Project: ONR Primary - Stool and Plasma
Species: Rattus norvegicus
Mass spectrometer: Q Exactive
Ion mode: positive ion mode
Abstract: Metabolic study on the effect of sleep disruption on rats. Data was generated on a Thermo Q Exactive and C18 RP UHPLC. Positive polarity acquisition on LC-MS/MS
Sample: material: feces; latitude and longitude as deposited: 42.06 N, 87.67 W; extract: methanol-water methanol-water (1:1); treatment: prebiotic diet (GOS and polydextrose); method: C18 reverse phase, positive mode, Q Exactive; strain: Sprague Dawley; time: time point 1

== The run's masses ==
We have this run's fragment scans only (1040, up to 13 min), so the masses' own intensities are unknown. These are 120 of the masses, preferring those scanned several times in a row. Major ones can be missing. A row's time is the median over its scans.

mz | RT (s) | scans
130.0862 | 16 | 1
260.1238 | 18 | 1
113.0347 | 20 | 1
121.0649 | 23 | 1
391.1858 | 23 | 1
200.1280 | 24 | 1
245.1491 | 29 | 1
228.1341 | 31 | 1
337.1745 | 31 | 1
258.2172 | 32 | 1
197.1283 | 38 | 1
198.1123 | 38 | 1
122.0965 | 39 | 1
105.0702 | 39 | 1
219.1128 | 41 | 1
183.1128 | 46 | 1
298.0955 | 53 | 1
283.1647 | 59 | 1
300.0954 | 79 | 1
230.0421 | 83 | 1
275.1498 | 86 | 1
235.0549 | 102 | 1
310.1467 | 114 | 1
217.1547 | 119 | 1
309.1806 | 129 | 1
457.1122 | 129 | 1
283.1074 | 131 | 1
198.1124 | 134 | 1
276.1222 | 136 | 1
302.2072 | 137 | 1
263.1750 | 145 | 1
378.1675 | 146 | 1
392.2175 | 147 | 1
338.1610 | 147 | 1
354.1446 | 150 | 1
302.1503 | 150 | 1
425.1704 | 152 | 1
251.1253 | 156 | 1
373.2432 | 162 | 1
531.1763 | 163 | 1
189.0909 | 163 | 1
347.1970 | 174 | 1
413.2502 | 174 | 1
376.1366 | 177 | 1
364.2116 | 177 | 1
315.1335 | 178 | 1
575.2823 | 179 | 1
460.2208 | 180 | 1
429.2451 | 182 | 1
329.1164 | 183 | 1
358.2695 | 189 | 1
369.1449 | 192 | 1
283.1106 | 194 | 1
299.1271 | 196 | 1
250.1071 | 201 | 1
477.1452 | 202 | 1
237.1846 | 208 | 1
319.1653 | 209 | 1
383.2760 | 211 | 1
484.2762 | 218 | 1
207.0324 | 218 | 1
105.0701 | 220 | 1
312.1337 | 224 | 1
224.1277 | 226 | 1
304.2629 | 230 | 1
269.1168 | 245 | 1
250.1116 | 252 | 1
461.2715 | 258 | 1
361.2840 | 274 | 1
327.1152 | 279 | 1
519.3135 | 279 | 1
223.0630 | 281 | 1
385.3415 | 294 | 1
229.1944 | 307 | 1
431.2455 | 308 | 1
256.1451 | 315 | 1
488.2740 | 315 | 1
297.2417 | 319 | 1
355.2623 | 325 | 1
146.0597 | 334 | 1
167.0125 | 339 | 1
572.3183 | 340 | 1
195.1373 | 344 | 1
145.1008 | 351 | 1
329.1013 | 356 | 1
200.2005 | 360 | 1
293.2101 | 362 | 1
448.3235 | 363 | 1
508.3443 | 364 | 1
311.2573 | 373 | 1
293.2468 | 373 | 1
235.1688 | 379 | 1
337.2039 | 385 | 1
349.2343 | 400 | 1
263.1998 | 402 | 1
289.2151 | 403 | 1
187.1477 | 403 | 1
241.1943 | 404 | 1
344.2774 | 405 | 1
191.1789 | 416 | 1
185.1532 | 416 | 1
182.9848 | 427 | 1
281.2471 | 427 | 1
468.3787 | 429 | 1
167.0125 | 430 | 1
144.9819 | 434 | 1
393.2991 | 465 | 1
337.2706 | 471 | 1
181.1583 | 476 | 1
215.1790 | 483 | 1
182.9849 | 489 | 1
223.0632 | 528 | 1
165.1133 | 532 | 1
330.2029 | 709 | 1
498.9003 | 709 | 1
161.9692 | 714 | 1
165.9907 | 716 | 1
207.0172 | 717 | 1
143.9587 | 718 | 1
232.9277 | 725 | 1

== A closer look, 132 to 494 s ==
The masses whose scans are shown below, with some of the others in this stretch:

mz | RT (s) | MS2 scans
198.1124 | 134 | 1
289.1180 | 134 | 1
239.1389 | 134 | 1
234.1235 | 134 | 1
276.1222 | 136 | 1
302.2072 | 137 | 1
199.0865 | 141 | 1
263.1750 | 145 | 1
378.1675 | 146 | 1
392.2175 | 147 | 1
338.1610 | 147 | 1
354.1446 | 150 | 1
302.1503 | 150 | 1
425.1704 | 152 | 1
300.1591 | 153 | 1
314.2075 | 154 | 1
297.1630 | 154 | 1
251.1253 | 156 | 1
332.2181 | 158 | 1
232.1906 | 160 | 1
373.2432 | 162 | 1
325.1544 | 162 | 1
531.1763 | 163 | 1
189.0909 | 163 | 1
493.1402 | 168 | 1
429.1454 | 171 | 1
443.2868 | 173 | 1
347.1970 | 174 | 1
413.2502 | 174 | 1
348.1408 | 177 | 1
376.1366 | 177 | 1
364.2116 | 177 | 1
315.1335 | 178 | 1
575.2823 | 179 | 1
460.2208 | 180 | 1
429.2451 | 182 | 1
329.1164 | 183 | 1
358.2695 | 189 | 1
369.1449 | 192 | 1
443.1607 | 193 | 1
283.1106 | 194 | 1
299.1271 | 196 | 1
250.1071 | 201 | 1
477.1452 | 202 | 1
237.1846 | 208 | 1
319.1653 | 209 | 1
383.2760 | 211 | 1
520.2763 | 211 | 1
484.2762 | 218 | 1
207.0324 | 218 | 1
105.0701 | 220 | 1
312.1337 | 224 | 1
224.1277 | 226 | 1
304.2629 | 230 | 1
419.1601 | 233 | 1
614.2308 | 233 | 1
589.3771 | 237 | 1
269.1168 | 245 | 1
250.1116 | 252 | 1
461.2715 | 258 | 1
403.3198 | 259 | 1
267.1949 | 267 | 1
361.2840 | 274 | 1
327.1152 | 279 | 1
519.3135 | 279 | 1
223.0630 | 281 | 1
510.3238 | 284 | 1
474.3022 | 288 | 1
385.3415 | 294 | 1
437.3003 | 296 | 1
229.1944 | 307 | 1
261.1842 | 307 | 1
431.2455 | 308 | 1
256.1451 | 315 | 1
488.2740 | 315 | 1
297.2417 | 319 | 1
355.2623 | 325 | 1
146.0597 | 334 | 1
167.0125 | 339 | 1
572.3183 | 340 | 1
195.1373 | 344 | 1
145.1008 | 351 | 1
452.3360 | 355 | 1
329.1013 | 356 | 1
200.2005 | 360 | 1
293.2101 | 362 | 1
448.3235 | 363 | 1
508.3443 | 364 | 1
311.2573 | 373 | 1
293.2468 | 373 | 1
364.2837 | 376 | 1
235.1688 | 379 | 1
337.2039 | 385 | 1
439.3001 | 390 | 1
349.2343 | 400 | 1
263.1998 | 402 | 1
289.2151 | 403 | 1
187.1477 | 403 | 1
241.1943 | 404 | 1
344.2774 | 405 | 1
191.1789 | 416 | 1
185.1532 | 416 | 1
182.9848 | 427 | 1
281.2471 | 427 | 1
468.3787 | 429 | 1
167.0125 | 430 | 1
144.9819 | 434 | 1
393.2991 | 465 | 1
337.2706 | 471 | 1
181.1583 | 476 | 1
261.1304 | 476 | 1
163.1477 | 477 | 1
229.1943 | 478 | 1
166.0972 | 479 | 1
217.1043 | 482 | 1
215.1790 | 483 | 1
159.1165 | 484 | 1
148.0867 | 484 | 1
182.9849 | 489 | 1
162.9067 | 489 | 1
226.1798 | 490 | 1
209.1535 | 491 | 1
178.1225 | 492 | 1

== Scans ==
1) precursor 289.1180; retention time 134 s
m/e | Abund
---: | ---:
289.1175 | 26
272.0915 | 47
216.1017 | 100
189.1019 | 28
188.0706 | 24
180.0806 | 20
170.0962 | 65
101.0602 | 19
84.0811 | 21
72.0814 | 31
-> Likely formula C15H16N2O4 ([M+H]+, ion C15H17N2O4+).
Structure candidates for C15H16N2O4 [M+H]+, most likely first:
0.27 O=C(O)CCC1NC(C(=O)O)Cc2c1[nH]c1ccccc21
0.73 something else
Annotated peaks:
72.0814 C4H10N+
84.0811 C5H10N+
101.0602 C5H9O2+
170.0962 C12H12N+
180.0806 C13H10N+
188.0706 C11H10NO2+
189.1019 C11H13N2O+
216.1017 C13H14NO2+
272.0915 C15H14NO4+
289.1175 C15H17N2O4+ precursor

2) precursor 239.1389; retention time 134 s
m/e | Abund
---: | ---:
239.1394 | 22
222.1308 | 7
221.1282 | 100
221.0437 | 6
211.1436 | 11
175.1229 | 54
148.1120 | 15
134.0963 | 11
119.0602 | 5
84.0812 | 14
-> Likely formula C12H18N2O3 ([M+H]+, ion C12H19N2O3+).
Annotated peaks:
84.0812 C5H10N+
119.0602 C7H7N2+
134.0963 C9H12N+
148.1120 C10H14N+
175.1229 C11H15N2+
211.1436 C11H19N2O2+
221.1282 C12H17N2O2+
239.1394 C12H19N2O3+ precursor

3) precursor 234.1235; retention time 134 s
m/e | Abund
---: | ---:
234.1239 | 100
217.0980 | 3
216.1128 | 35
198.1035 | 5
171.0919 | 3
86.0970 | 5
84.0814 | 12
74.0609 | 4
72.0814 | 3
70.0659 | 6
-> Best ion formula, uncertain: C12H16N3O2+.
Annotated peaks:
70.0659 C4H8N+
72.0814 C4H10N+
74.0609 C3H8NO+
84.0814 C5H10N+
86.0970 C5H12N+
171.0919 C11H11N2+
198.1035 C12H12N3+
216.1128 C12H14N3O+
217.0980 C12H13N2O2+
234.1239 C12H16N3O2+ precursor

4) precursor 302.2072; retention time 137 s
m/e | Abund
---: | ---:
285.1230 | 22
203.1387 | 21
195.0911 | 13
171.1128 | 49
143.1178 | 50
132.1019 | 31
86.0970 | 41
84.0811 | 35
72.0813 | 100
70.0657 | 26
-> Likely formula C14H27N3O4 ([M+H]+, ion C14H28N3O4+).
Structure candidates for C14H27N3O4 [M+H]+, most likely first:
0.17 Ala-Val-Ile, CCC(C)C(NC(=O)C(NC(=O)C(C)N)C(C)C)C(=O)O
0.12 Ala-Val-Leu, CC(C)CC(NC(=O)C(NC(=O)C(C)N)C(C)C)C(=O)O
0.71 something else
Annotated peaks:
70.0657 C4H8N+
72.0813 C4H10N+
84.0811 C5H10N+
86.0970 C5H12N+
132.1019 C6H14NO2+
143.1178 C7H15N2O+
171.1128 C8H15N2O2+
203.1387 C9H19N2O3+

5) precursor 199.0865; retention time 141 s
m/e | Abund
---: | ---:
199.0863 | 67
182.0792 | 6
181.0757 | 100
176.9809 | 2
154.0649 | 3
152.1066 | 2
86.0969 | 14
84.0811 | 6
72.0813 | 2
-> Likely formula C12H10N2O ([M+H]+, ion C12H11N2O+).
Structure candidates for C12H10N2O [M+H]+, most likely first:
0.18 OCc1nccc2c1[nH]c1ccccc12
0.09 9H-pyrido[3,4-b]indol-3-ylmethanol, OCc1cc2c(cn1)[nH]c1ccccc12
0.73 something else
Annotated peaks:
181.0757 C12H9N2+
199.0863 C12H11N2O+ precursor

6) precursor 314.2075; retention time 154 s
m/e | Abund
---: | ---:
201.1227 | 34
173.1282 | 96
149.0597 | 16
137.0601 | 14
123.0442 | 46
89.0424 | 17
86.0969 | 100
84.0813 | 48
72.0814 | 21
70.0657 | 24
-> Best ion formula, uncertain: C15H28N3O4+. This ion alone may not settle the call.
Annotated peaks:
70.0657 C4H8N+
72.0814 C4H10N+
84.0813 C5H10N+
86.0969 C5H12N+
123.0442 C7H7O2+
137.0601 C8H9O2+
149.0597 C9H9O2+
173.1282 C8H17N2O2+
201.1227 C9H17N2O3+

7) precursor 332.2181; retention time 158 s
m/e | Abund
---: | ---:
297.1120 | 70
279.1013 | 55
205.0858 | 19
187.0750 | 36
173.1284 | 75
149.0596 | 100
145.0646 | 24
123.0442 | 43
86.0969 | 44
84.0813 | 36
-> [M+H]+ of C15H29N3O5; a weak lead is Ser-Ile-Ile, CCC(C)C(NC(=O)C(NC(=O)C(N)CO)C(C)CC)C(=O)O or something close to it.
Structure candidates for C15H29N3O5 [M+H]+, most likely first:
0.08 Ser-Ile-Ile, CCC(C)C(NC(=O)C(NC(=O)C(N)CO)C(C)CC)C(=O)O
0.04 Ser-Leu-Leu, CC(C)CC(NC(=O)C(CC(C)C)NC(=O)C(N)CO)C(=O)O
0.03 Ser-Ile-Leu, CCC(C)C(NC(=O)C(N)CO)C(=O)NC(CC(C)C)C(=O)O
0.85 something else
Annotated peaks:
84.0813 C5H10N+
86.0969 C5H12N+
123.0442 C7H7O2+
145.0646 C10H9O+
149.0596 C9H9O2+
173.1284 C8H17N2O2+

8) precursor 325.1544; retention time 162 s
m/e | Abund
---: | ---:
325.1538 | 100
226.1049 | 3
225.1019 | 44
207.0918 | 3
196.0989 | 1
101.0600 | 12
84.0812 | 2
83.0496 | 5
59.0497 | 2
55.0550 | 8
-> Formula C19H20N2O3 ([M+H]+), rings plus double bonds: 11. No structure assigned.
Annotated peaks:
55.0550 C4H7+
83.0496 C5H7O+
84.0812 C5H10N+
101.0600 C5H9O2+
207.0918 C14H11N2+
225.1019 C14H13N2O+
325.1538 C19H21N2O3+ precursor

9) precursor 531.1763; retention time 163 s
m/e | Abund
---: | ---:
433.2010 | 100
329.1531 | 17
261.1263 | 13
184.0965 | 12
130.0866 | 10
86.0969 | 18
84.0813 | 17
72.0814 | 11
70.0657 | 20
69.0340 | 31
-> Precursor loses H3PO4 to 433.2010. By mass alone: 130.0866 C6H12NO2+, 86.0969 C5H12N+, 84.0813 C5H10N+, 72.0814 C4H10N+, 70.0657 C4H8N+, 69.0340 C4H5O+. Formula: undetermined. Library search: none.

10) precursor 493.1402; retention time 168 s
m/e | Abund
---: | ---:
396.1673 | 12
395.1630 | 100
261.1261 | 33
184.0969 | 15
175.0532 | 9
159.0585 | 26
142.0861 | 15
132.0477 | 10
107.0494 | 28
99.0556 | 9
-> Likely formula C19H29N2O9PS ([M+H]+, ion C19H30N2O9PS+). Likely class: Carboxylic acids and derivatives.
Structure candidates for C19H29N2O9PS [M+H]+, most likely first:
0.19 CC(C)(COP(=O)(O)O)C(O)C(=O)NCCC(=O)NCCSC(=O)Cc1ccc(O)cc1 (in silico)
0.81 something else
Annotated peaks:
99.0556 C4H7N2O+
107.0494 C7H7O+
132.0477 C5H10NOS+
142.0861 C7H12NO2+
159.0585 C6H11N2OS+
175.0532 C6H11N2O2S+
184.0969 C9H14NO3+
395.1630 C19H27N2O5S+

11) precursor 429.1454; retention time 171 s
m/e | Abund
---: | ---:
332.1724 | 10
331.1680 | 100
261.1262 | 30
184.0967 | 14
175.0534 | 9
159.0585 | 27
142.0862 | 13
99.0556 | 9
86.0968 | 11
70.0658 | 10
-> Likely formula C15H29N2O8PS ([M+H]+, ion C15H30N2O8PS+).
Structure candidates for C15H29N2O8PS [M+H]+, most likely first:
0.48 butanoyl-4'-phosphopantetheine, CCCC(=O)SCCNC(=O)CCNC(=O)C(O)C(C)(C)COP(=O)(O)O
0.52 something else
Annotated peaks:
70.0658 C4H8N+
86.0968 C5H12N+
99.0556 C4H7N2O+
142.0862 C7H12NO2+
159.0585 C6H11N2OS+
175.0534 C6H11N2O2S+
184.0967 C9H14NO3+
331.1680 C15H27N2O4S+

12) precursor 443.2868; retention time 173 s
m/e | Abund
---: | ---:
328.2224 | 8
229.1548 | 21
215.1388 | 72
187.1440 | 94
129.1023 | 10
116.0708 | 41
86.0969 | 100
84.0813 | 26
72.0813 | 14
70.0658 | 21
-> Likely formula C21H38N4O6 ([M+H]+, ion C21H39N4O6+).
Structure candidates for C21H38N4O6 [M+H]+, most likely first:
0.07 CCC(C)C(NC(=O)C(N)C(C)O)C(=O)NC(C(=O)N1CCCC1C(=O)O)C(C)CC (in silico)
0.04 CCC(C)C(NC(=O)C(N)C(C)O)C(=O)NC(CC(C)C)C(=O)N1CCCC1C(=O)O (in silico)
0.89 something else
Annotated peaks:
70.0658 C4H8N+
72.0813 C4H10N+
84.0813 C5H10N+
86.0969 C5H12N+
116.0708 C5H10NO2+
129.1023 C6H13N2O+
187.1440 C9H19N2O2+
215.1388 C10H19N2O3+
229.1548 C11H21N2O3+
328.2224 C16H30N3O4+

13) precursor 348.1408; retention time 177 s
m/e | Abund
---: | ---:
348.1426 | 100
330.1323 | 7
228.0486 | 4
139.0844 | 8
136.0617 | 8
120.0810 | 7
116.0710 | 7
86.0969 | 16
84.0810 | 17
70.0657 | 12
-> Precursor loses H2O to 330.1323. Tentative formulas, best first: C16H23NNaO6+ 0.50; C11H27NO9P+ 0.46. If right, neutral C16H23NO6, [M+Na]+. Under C16H23NNaO6+: assigned ions: 330.1323 C16H21NNaO5+, 228.0486 C7H11NNaO6+, 120.0810 C8H10N+, 116.0710 C5H10NO2+, 86.0969 C5H12N+, 84.0810 C5H10N+, 70.0657 C4H8N+. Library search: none.

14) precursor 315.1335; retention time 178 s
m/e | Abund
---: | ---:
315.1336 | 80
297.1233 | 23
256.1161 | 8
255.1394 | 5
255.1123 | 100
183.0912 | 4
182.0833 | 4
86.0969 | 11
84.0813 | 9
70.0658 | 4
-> Likely formula C17H18N2O4 ([M+H]+, ion C17H19N2O4+).
Structure candidates for C17H18N2O4 [M+H]+, most likely first:
0.17 DMCM, CCc1c(C(=O)OC)ncc2[nH]c3cc(OC)c(OC)cc3c12
0.83 something else
Annotated peaks:
84.0813 C5H10N+
86.0969 C5H12N+
255.1123 C15H15N2O2+
297.1233 C17H17N2O3+
315.1336 C17H19N2O4+ precursor

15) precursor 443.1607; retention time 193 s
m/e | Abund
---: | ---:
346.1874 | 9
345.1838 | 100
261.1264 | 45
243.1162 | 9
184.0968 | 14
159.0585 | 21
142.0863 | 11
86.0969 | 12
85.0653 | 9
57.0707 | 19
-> Likely formula C16H31N2O8PS ([M+H]+, ion C16H32N2O8PS+).
Annotated peaks:
57.0707 C4H9+
85.0653 C5H9O+
86.0969 C5H12N+
142.0863 C7H12NO2+
159.0585 C6H11N2OS+
184.0968 C9H14NO3+
243.1162 C11H19N2O2S+
261.1264 C11H21N2O3S+
345.1838 C16H29N2O4S+

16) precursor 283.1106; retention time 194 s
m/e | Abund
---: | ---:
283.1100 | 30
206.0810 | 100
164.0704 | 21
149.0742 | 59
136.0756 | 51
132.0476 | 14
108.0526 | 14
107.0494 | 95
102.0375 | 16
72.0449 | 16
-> Likely formula C13H18N2O3S ([M+H]+, ion C13H19N2O3S+).
Structure candidates for C13H18N2O3S [M+H]+, most likely first:
0.12 O=C(CCN=C(O)Cc1ccc(O)cc1)NCCS (in silico)
0.88 something else
Annotated peaks:
72.0449 C3H6NO+
102.0375 C4H8NS+
107.0494 C7H7O+
132.0476 C5H10NOS+
136.0756 C8H10NO+
149.0742 C5H13N2OS+
164.0704 C9H10NO2+
206.0810 C11H12NO3+
283.1100 C13H19N2O3S+ precursor

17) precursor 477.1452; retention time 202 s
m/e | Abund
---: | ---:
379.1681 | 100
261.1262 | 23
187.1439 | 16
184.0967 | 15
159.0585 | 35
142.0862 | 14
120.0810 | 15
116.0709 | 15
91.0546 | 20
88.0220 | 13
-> Likely formula C19H29N2O8PS ([M+H]+, ion C19H30N2O8PS+).
Structure candidates for C19H29N2O8PS [M+H]+, most likely first:
0.22 CC(C)(COP(=O)(O)O)C(O)C(=O)NCCC(=O)NCCSC(=O)Cc1ccccc1 (in silico)
0.78 something else
Annotated peaks:
88.0220 C3H6NS+
91.0546 C7H7+
116.0709 C5H10NO2+
120.0810 C8H10N+
142.0862 C7H12NO2+
159.0585 C6H11N2OS+
184.0967 C9H14NO3+
187.1439 C9H19N2O2+
379.1681 C19H27N2O4S+

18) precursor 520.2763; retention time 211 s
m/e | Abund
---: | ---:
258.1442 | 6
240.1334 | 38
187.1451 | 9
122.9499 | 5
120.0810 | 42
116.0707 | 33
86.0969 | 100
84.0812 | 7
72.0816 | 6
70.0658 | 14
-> Composition C25H38N5O7+; not identified further. Likely class: Carboxylic acids and derivatives.
Annotated peaks:
70.0658 C4H8N+
72.0816 C4H10N+
84.0812 C5H10N+
86.0969 C5H12N+
116.0707 C5H10NO2+
120.0810 C8H10N+
187.1451 C9H19N2O2+
258.1442 C11H20N3O4+

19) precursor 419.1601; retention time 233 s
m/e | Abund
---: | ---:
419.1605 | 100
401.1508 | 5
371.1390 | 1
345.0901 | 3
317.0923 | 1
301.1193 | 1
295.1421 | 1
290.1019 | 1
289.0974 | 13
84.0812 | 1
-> Likely formula C19H28N2O5S ([M+Na]+, ion C19H28N2NaO5S+).
Structure candidates for C19H28N2O5S [M+Na]+, most likely first:
0.21 CC(C)(CO)C(O)C(=O)NCCC(=O)NCCSC(=O)Cc1ccccc1 (in silico)
0.79 something else
Annotated peaks:
84.0812 C5H10N+
289.0974 C13H18N2NaO2S+
295.1421 C16H20N2NaO2+
317.0923 C14H18N2NaO3S+
371.1390 C18H24N2NaO3S+
401.1508 C19H26N2NaO4S+
419.1605 C19H28N2NaO5S+ precursor

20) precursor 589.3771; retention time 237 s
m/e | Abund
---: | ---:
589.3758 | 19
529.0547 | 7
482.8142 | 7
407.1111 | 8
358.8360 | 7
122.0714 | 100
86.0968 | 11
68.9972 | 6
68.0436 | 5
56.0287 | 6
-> By mass alone: 122.0714 C6H8N3+, 86.0968 C5H12N+. Formula: undetermined. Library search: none.

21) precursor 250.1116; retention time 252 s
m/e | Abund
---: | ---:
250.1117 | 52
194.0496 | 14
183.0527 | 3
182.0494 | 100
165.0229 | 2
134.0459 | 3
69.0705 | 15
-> Composition C11H16N5S+; not identified further.
Annotated peaks:
69.0705 C5H9+
182.0494 C6H8N5S+
194.0496 C7H8N5S+
250.1117 C11H16N5S+ precursor

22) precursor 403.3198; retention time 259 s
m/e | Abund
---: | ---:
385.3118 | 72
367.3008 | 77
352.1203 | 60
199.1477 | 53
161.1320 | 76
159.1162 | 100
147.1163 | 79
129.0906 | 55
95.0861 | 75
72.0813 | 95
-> Composition C26H43O3+; not identified further.
Structure candidates, most likely first:
0.07 CCOC(=O)CCC(C)C1CCC2C3CC=C4CC(O)CCC4(C)C3CCC12C as [M+H]+
0.06 CC(CCCCC(=O)O)C1CCC2C3CC=C4CC(O)CCC4(C)C3CCC12C as [M+H]+
0.03 CCOC(=O)CCC(C)C1CCC2C3CC(O)C4CC(O)CCC4(C)C3CCC12C as [M+H-H2O]+
0.84 something else
Annotated peaks:
95.0861 C7H11+
129.0906 C7H13O2+
147.1163 C11H15+
159.1162 C12H15+
161.1320 C12H17+
199.1477 C15H19+
367.3008 C26H39O+
385.3118 C26H41O2+

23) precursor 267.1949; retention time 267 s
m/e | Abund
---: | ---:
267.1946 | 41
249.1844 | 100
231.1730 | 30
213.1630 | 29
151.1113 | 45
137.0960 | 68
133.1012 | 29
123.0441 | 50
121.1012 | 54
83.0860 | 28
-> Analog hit: FA 18:2;O3 | [M+H-2H2O]+ | delta -26.0157 | -C2H2. Ion formula C16H27O3+. The link is tentative.
Annotated peaks:
83.0860 C6H11+
121.1012 C9H13+
133.1012 C10H13+
137.0960 C9H13O+
151.1113 C10H15O+
213.1630 C16H21+
249.1844 C16H25O2+
267.1946 C16H27O3+ precursor

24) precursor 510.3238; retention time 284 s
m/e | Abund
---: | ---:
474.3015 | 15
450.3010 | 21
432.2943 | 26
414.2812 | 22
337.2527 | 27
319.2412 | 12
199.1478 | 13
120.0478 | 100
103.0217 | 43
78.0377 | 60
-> Likely formula C28H47NO5S ([M+H]+, ion C28H48NO5S+). Likely class: Steroids and steroid derivatives.
Structure candidates for C28H47NO5S [M+H]+, most likely first:
0.15 CC(=O)SCCNC(=O)CCC(C)C1CCC2C3C(O)C(O)C4CC(O)CCC4(C)C3CCC12C (in silico)
0.05 CC(=O)NCCSC(=O)CCC(C)C1CCC2C3C(O)C(O)C4CC(O)CCC4(C)C3CCC12C (in silico)
0.80 something else
Annotated peaks:
78.0377 C2H8NS+
103.0217 C4H7OS+
120.0478 C4H10NOS+
199.1478 C15H19+
414.2812 C26H40NOS+
432.2943 C26H42NO2S+

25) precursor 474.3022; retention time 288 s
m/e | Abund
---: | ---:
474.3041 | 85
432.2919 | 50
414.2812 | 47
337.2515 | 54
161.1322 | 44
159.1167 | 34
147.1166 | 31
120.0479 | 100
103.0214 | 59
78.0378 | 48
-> Appears at about the same time as scan 24, and the two masses fit one molecule, C28H47NO5S, as [M+H]+ there and [M+H-2H2O]+ here. That would make the ion C28H44NO3S+.
Annotated peaks:
78.0378 C2H8NS+
103.0214 C4H7OS+
120.0479 C4H10NOS+
147.1166 C11H15+
159.1167 C12H15+
161.1322 C12H17+
337.2515 C24H33O+
414.2812 C26H40NOS+
432.2919 C26H42NO2S+
474.3041 C28H44NO3S+ precursor

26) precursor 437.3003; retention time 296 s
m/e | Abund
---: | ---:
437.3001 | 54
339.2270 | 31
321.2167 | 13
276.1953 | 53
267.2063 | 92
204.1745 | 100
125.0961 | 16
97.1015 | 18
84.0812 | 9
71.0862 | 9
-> Best ion formula, uncertain: C24H41N2O5+.
Annotated peaks:
71.0862 C5H11+
84.0812 C5H10N+
97.1015 C7H13+
125.0961 C8H13O+
204.1745 C14H22N+
267.2063 C15H27N2O2+
276.1953 C17H26NO2+
321.2167 C18H29N2O3+
339.2270 C18H31N2O4+
437.3001 C24H41N2O5+ precursor

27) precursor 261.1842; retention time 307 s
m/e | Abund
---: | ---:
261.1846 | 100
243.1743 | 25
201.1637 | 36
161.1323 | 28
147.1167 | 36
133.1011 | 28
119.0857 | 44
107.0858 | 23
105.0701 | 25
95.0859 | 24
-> Level 3: related to the [M+H-H2O]+ ion of Walleminone, C=C1CC(O)C(O)C(C)C(=O)CC2C1CC2(C)C, with +C2H2 (+26.0157 Da). That gives C17H25O2+. Reads as C2H2 more (two carbons and a double bond). The formula is firmer than the structure.
Annotated peaks:
95.0859 C7H11+
105.0701 C8H9+
107.0858 C8H11+
119.0857 C9H11+
133.1011 C10H13+
147.1167 C11H15+
161.1323 C12H17+
201.1637 C15H21+
243.1743 C17H23O+
261.1846 C17H25O2+ precursor

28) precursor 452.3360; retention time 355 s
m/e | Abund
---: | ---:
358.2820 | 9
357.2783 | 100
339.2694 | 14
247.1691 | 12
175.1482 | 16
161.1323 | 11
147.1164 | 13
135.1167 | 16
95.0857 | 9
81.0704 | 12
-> Likely formula C26H42O5 ([M+NH4]+, ion C26H46NO5+).
Structure candidates for C26H42O5 [M+NH4]+, most likely first:
0.25 CC(=O)OC1CCC2(C)C(CCC3C2CC(O)C2(C)C(C(C)CCC(=O)O)CCC32)C1
0.13 CC(=O)OC1CCC2(C)C(C1)CC(O)C1C2CCC2(C)C(C(C)CCC(=O)O)CCC12
0.13 CC(=O)OC1CC2CC(O)CCC2(C)C2CCC3(C)C(C(C)CCC(=O)O)CCC3C12
0.07 CC(=O)OC1CC2C(CCC3CC(O)CCC32C)C2CCC(C(C)CCC(=O)O)C12C
0.42 something else
Annotated peaks:
81.0704 C6H9+
95.0857 C7H11+
135.1167 C10H15+
147.1164 C11H15+
161.1323 C12H17+
175.1482 C13H19+
247.1691 C16H23O2+
339.2694 C24H35O+
357.2783 C24H37O2+

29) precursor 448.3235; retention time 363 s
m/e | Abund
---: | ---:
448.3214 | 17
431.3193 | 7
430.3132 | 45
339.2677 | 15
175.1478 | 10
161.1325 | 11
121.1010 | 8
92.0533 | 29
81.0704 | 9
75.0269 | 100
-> Best ion formula, uncertain: C27H46NO2S+.
Annotated peaks:
75.0269 C3H7S+
81.0704 C6H9+
92.0533 C3H10NS+
121.1010 C9H13+
161.1325 C12H17+
175.1478 C13H19+
339.2677 C24H35O+
430.3132 C27H44NOS+
448.3214 C27H46NO2S+ precursor

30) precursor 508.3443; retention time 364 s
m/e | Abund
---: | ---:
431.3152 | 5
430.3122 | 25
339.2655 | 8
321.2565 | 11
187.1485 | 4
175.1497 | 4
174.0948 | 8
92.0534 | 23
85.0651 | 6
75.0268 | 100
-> Likely formula C29H49NO4S ([M+H]+, ion C29H50NO4S+).
Structure candidates for C29H49NO4S [M+H]+, most likely first:
0.12 CSCCNC(=O)CCC(C)C1CCC2C3C(OC(C)=O)CC4CC(O)CCC4(C)C3CCC12C (in silico)
0.06 CSCCNC(=O)CCC(C)C1CCC2C3C(O)CC4CC(OC(C)=O)CCC4(C)C3CCC12C (in silico)
0.82 something else
Annotated peaks:
75.0268 C3H7S+
85.0651 C5H9O+
92.0534 C3H10NS+
174.0948 C8H16NOS+
187.1485 C14H19+

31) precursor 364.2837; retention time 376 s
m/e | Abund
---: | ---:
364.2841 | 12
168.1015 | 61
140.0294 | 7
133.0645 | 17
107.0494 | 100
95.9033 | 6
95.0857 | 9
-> Likely formula C22H37NO3 ([M+H]+, ion C22H38NO3+).
Structure candidates for C22H37NO3 [M+H]+, most likely first:
0.23 CCCCCCCCCCCCC(=O)NC(CO)Cc1ccc(O)cc1 (in silico)
0.77 something else
Annotated peaks:
95.0857 C7H11+
107.0494 C7H7O+
133.0645 C9H9O+
168.1015 C9H14NO2+
364.2841 C22H38NO3+ precursor

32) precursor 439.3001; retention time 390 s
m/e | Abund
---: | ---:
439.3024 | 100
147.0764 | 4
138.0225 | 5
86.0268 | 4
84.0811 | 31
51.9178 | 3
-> Likely the lipid LPE O-16:1 (C21H44NO6P, [M+H]+). What was isolated is the M+1 isotope of that ion.

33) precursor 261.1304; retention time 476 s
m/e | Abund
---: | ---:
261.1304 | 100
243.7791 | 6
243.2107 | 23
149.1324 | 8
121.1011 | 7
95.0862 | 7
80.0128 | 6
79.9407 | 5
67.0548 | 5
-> By mass alone: 149.1324 C11H17+, 121.1011 C9H13+, 95.0862 C7H11+, 80.0128 C4H2NO+, 67.0548 C5H7+. Formula: undetermined. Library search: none.

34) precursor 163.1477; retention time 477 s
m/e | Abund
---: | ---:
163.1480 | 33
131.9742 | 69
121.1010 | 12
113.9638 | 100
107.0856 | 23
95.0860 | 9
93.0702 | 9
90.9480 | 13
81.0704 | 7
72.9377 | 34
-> Composition C12H19+; not identified further. A better scan would help confirm this. Much of the strong signal is not assigned to this ion.

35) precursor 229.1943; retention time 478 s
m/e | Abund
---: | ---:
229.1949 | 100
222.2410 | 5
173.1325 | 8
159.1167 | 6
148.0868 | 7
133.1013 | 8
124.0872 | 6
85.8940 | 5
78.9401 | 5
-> Best ion formula, uncertain: C17H25+.

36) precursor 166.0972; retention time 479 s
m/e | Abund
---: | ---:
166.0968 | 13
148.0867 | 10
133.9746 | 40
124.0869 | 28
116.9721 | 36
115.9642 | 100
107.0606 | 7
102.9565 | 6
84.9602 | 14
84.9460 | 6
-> Best ion formula, uncertain: C8H12N3O+. A better scan would help confirm this. Much of the strong signal is not assigned to this ion.

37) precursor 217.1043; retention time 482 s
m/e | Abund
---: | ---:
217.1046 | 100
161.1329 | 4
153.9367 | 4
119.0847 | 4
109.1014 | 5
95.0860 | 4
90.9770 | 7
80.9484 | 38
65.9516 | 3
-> Likely inorganic or metal-containing ion.

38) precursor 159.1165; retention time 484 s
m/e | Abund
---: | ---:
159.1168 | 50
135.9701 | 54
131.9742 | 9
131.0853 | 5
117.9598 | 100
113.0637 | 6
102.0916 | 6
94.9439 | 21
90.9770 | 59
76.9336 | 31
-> Composition C12H15+; not identified further. Possibly formed in the source. Much of the strong signal is not assigned to this ion.

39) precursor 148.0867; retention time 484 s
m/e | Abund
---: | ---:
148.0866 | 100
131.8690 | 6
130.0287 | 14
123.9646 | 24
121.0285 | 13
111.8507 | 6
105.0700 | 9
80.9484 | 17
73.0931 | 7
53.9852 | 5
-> Best ion formula, uncertain: C8H10N3+. A better scan would help confirm this.

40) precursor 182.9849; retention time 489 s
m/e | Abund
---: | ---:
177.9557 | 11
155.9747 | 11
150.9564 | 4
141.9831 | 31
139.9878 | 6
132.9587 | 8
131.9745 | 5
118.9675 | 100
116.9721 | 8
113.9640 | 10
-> Likely inorganic or metal-containing ion.

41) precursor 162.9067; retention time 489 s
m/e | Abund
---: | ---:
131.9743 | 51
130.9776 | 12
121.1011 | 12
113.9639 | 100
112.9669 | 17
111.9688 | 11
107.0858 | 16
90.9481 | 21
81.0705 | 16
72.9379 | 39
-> Likely inorganic or metal-containing ion.

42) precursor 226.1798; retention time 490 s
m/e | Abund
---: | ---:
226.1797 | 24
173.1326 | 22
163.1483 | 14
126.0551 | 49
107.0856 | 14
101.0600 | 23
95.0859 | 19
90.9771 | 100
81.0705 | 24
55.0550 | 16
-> Composition C13H24NO2+; not identified further.
Annotated peaks:
55.0550 C4H7+
81.0705 C6H9+
95.0859 C7H11+
101.0600 C5H9O2+
107.0856 C8H11+
126.0551 C6H8NO2+
163.1483 C12H19+
173.1326 C13H17+
226.1797 C13H24NO2+ precursor

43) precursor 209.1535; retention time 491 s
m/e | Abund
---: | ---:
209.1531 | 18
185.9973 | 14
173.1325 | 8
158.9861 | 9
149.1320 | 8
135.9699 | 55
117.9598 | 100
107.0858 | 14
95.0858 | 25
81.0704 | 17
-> Best ion formula, uncertain: C13H21O2+. Much of the strong signal is not assigned to this ion.

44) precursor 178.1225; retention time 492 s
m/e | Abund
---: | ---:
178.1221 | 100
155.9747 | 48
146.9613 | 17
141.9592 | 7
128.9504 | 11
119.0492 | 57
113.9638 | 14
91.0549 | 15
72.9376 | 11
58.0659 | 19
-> Composition C11H16NO+; not identified further.

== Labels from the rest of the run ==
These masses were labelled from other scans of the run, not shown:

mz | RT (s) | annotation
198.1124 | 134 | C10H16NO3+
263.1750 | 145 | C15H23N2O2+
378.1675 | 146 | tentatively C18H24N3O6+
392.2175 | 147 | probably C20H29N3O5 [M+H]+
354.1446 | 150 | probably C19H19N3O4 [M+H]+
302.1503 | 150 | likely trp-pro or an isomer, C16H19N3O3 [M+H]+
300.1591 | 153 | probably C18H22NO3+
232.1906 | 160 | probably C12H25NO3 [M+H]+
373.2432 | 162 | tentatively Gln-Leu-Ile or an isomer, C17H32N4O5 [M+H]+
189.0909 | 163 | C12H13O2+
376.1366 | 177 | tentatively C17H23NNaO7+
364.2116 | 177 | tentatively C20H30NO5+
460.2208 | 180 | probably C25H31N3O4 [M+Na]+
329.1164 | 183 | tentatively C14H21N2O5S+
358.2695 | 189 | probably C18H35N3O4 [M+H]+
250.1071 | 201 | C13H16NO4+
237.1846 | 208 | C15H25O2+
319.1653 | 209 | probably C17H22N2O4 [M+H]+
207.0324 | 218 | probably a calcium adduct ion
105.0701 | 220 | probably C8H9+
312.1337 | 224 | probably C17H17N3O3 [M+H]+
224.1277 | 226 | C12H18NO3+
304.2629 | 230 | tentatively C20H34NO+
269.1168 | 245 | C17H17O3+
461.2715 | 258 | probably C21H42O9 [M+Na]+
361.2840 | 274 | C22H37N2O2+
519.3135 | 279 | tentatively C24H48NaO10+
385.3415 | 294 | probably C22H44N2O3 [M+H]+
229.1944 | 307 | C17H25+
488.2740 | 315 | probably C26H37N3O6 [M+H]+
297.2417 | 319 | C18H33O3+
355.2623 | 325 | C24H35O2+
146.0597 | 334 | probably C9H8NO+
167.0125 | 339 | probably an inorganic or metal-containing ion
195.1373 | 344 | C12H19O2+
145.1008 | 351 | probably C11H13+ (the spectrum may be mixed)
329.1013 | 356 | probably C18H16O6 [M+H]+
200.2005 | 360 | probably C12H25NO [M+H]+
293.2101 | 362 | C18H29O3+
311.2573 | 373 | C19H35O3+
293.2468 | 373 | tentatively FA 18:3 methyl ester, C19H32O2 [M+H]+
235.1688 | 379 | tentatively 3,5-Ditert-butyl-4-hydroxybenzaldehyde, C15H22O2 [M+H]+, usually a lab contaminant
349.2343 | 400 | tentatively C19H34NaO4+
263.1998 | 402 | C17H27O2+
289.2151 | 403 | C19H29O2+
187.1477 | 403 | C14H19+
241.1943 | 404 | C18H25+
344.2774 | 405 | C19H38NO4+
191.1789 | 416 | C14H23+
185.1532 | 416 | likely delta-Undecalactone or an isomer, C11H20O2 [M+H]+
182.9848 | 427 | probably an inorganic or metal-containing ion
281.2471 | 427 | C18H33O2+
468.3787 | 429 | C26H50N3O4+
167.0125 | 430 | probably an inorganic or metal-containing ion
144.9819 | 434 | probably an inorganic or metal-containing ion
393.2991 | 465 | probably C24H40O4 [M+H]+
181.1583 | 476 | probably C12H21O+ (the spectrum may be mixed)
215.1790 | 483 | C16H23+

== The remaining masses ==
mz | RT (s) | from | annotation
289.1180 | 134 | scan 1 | probably C15H16N2O4 [M+H]+
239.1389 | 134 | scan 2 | probably C12H18N2O3 [M+H]+
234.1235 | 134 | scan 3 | tentatively C12H16N3O2+
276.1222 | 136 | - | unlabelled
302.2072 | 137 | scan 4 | probably C14H27N3O4 [M+H]+
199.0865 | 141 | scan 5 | probably C12H10N2O [M+H]+
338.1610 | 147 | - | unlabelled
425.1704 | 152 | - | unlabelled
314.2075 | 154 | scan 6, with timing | probably [M+H-H2O]+ of the molecule that gives 332.2181 (tentatively Ser-Ile-Ile or an isomer)
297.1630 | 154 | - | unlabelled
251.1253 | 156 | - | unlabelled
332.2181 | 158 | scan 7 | tentatively Ser-Ile-Ile or an isomer, C15H29N3O5 [M+H]+
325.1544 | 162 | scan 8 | probably C19H20N2O3 [M+H]+
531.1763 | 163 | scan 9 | unlabelled
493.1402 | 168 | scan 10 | probably C19H29N2O9PS [M+H]+
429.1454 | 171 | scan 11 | probably C15H29N2O8PS [M+H]+
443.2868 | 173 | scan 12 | probably C21H38N4O6 [M+H]+
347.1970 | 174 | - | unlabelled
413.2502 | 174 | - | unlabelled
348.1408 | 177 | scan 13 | unlabelled
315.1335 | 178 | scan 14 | probably C17H18N2O4 [M+H]+
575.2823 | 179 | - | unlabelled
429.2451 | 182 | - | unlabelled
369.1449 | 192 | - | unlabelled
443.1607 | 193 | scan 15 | probably C16H31N2O8PS [M+H]+
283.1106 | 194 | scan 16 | probably C13H18N2O3S [M+H]+
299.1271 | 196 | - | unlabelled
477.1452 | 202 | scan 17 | probably C19H29N2O8PS [M+H]+
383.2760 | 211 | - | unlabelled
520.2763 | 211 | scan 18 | C25H38N5O7+
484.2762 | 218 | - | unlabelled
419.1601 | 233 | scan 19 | probably C19H28N2O5S [M+Na]+
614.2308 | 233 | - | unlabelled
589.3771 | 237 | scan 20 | unlabelled
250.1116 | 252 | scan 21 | C11H16N5S+
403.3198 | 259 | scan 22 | C26H43O3+
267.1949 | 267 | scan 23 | C16H27O3+
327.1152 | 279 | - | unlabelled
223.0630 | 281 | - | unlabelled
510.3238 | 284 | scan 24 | probably C28H47NO5S [M+H]+
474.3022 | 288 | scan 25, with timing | probably [M+H-2H2O]+ of the molecule that gives 510.3238 (C28H47NO5S)
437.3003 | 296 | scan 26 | tentatively C24H41N2O5+
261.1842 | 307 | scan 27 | C17H25O2+
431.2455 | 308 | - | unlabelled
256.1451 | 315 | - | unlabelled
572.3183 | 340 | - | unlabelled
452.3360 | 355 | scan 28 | probably C26H42O5 [M+NH4]+
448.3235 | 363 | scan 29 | tentatively C27H46NO2S+
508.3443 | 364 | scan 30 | probably C29H49NO4S [M+H]+
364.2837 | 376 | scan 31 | probably C22H37NO3 [M+H]+
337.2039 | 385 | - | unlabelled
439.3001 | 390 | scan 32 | perhaps an isotope peak of C21H45NO6P+
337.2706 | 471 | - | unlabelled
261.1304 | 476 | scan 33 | unlabelled
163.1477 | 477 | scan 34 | probably C12H19+ (the spectrum may be mixed)
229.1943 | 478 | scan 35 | tentatively C17H25+
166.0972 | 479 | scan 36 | tentatively C8H12N3O+ (the spectrum may be mixed)
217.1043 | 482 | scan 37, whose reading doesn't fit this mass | unlabelled
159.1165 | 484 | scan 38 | probably C12H15+ (the spectrum may be mixed)
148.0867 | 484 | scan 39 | tentatively C8H10N3+
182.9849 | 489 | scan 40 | probably an inorganic or metal-containing ion
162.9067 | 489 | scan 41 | probably an inorganic or metal-containing ion
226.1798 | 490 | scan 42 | C13H24NO2+
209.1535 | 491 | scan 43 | tentatively C13H21O2+ (the spectrum may be mixed)
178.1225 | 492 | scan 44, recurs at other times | probably C11H16NO+ (perhaps background, or a peak's tail)

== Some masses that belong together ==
- At 158 s, 2 masses probably come from one molecule, tentatively Ser-Ile-Ile or an isomer (C15H29N3O5): 332.2181 [M+H]+ and 314.2075 [M+H-H2O]+.
- At 284 s, 2 masses probably come from one molecule, C28H47NO5S: 510.3238 [M+H]+ and 474.3022 [M+H-2H2O]+.